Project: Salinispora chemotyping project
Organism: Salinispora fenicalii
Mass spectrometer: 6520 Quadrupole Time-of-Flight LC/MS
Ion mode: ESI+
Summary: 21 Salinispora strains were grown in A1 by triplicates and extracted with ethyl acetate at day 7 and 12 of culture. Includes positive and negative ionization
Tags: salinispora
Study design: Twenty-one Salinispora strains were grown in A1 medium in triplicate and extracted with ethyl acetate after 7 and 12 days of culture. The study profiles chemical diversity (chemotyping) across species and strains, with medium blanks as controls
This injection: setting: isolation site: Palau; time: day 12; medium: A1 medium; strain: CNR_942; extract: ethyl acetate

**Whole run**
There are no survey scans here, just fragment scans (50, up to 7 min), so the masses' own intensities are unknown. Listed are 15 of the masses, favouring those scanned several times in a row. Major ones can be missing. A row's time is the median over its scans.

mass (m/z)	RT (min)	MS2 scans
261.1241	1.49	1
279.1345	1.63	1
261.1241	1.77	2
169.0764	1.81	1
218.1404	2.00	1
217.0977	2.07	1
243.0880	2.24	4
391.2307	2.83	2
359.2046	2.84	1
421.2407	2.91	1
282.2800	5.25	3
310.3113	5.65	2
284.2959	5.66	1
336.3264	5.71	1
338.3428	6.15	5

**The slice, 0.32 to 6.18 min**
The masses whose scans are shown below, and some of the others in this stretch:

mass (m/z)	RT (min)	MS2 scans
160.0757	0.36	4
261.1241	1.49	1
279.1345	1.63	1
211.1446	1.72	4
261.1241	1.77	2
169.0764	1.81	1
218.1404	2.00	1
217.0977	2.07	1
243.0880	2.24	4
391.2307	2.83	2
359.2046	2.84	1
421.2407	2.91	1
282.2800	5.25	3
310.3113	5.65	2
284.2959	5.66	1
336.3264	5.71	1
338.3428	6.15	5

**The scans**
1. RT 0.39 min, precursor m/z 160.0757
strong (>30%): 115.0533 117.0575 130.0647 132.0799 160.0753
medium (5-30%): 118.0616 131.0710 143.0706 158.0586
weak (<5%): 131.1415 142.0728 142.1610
[M+H]+ of C10H9NO; best candidate, uncertain: quinolin-4-ylmethanol, OCc1ccnc2ccccc12.
Chance of each structure for C10H9NO [M+H]+:
quinolin-4-ylmethanol, OCc1ccnc2ccccc12 (0.59)
not listed (0.41)
Annotated peaks:
160.0753 C10H10NO+ (precursor)
132.0799 C9H10N+ (CO lost)
130.0647 C9H8N+ (CH2O lost)
117.0575 C8H7N+•
115.0533 C9H7+ (CH3NO lost)

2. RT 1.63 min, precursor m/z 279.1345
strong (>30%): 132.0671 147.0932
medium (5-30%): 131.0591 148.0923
Composition C14H19N2O4+; not identified further. A better scan would help confirm this. Some main peaks are unassigned, so the spectrum may be mixed.

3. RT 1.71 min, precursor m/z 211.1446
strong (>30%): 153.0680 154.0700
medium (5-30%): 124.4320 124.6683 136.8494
Ion C11H19N2O2+, likely [M+H]+ of C11H18N2O2; structure open. Some main peaks are unassigned, so the spectrum may be mixed.

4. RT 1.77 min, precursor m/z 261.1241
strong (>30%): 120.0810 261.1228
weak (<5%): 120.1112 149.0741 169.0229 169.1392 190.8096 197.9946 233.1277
Ion C14H17N2O3+, likely [M+H]+ of C14H16N2O3; structure open.
Chance of each structure:
cyclo(Phe-4-Hyp), O=C1C(Cc2ccccc2)N=C(O)C2CC(O)CN12 as [M+H]+ (0.22)
NC(Cc1ccccc1)C(=O)N1CC(O)CC1C(=O)O as [M+H-H2O]+ (0.05)
not listed (0.73)
Annotated peaks:
261.1228 C14H17N2O3+ (precursor)
233.1277 C13H17N2O2+ (CO lost)
120.0810 C8H10N+

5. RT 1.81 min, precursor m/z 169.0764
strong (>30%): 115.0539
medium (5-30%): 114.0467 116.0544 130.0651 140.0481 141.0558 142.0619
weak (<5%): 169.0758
[M+H]+ of C11H8N2; best candidate, uncertain: Norharman, c1ccc2c(c1)[nH]c1cnccc12. Likely class: Indoles and derivatives.
Chance of each structure for C11H8N2 [M+H]+:
Norharman, c1ccc2c(c1)[nH]c1cnccc12 (0.59)
5-Carboline, c1ccc2c(c1)[nH]c1ccncc12 (0.05)
not listed (0.36)
Annotated peaks:
169.0758 C11H9N2+ (precursor)
140.0481 C10H6N+ (CH3N lost)
130.0651 C9H8N+ (C2HN lost)
115.0539 C9H7+ (C2H2N2 lost)

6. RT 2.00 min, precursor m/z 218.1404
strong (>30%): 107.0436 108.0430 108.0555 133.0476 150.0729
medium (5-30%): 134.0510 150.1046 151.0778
Ion C11H16N5+, likely [M+H]+ of C11H15N5; structure open. Some main peaks are unassigned, so the spectrum may be mixed.

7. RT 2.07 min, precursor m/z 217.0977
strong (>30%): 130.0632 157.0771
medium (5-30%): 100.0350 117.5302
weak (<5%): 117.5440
Composition C12H13N2O2+; not identified further. A better scan would help confirm this. Some main peaks are unassigned, so the spectrum may be mixed.

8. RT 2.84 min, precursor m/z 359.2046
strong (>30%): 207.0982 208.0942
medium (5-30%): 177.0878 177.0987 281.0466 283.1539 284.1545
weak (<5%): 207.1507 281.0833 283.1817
Ion formula probably C14H27N6O5+. Likely class: Organonitrogen compounds.
Annotated peaks:
283.1539 C13H21N3O4+•
208.0942 C9H12N4O2+•
207.0982 C7H15N2O5+
177.0987 C5H13N4O3+

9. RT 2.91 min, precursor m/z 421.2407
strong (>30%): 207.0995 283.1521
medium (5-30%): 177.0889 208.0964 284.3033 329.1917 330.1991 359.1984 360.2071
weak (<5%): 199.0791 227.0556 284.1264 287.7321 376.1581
Likely COCOCN(COC)c1nc(N(COC)COC)nc(N(COC)COC)n1 (C16H32N6O7, [M+H]+). Likely class: Organonitrogen compounds.
Chance of each structure for C16H32N6O7 [M+H]+:
COCOCN(COC)c1nc(N(COC)COC)nc(N(COC)COC)n1 (0.72)
not listed (0.28)
Annotated peaks:
330.1991 C10H28N5O7+ (C6H5N lost)
329.1917 C13H25N6O4+ (C3H8O3 lost)
208.0964 C11H14NO3+
207.0995 C8H11N6O+
177.0889 C7H9N6+

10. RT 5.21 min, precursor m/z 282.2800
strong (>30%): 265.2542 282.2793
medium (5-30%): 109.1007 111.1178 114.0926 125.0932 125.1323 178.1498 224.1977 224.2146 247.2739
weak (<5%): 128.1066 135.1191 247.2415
Composition C18H36NO+; not identified further.

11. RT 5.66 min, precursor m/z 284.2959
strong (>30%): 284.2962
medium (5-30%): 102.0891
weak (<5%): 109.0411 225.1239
Composition C18H38NO+; not identified further.

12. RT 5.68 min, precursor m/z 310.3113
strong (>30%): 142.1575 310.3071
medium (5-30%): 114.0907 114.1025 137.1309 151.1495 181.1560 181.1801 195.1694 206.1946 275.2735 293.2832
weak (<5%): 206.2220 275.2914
Neutral losses: NH3 to 293.2832, H2O + NH3 to 275.2735. By mass alone: 142.1575 C9H20N+. No formula scored well. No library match.

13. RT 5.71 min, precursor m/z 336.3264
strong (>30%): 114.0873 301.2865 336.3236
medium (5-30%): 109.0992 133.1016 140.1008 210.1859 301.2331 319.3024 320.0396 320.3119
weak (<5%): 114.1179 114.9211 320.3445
A weak lead: FA 22:2 amide, C22H41NO, [M+H]+.

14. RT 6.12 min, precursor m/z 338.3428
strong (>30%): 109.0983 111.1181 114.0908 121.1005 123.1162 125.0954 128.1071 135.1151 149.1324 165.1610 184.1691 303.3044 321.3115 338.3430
A weak lead: FA 22:1 amide, C22H43NO, [M+H]+.
Annotated peaks:
338.3430 C22H44NO+ (precursor)
303.3044 C22H39+ (H2O + NH3 lost)
184.1691 C11H22NO+
149.1324 C11H17+
128.1071 C7H14NO+
125.0954 C8H13O+
123.1162 C9H15+
121.1005 C9H13+
114.0908 C6H12NO+

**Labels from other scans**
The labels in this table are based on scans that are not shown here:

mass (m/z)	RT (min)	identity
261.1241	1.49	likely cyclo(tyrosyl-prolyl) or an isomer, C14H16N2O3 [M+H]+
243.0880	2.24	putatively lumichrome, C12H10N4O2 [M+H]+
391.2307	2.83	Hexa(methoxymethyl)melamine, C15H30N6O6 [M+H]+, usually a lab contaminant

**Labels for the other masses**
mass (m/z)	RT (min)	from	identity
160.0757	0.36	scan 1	tentatively quinolin-4-ylmethanol, C10H9NO [M+H]+
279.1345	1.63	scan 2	probably C14H19N2O4+ (the spectrum may be mixed)
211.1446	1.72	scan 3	probably C11H18N2O2 [M+H]+ (the spectrum may be mixed)
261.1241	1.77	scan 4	probably C14H16N2O3 [M+H]+
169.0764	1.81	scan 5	tentatively Norharman, C11H8N2 [M+H]+
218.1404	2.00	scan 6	probably C11H15N5 [M+H]+ (the spectrum may be mixed)
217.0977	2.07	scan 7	probably C12H13N2O2+ (the spectrum may be mixed)
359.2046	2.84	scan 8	tentatively C14H27N6O5+
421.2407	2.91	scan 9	likely COCOCN(COC)c1nc(N(COC)COC)nc(N(COC)COC)n1, C16H32N6O7 [M+H]+, usually a lab contaminant
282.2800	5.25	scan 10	probably C18H36NO+
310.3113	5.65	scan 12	unknown
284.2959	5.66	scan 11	probably C18H38NO+
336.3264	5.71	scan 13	tentatively FA 22:2 amide, C22H41NO [M+H]+, usually a lab contaminant
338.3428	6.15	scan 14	tentatively FA 22:1 amide, C22H43NO [M+H]+, usually a lab contaminant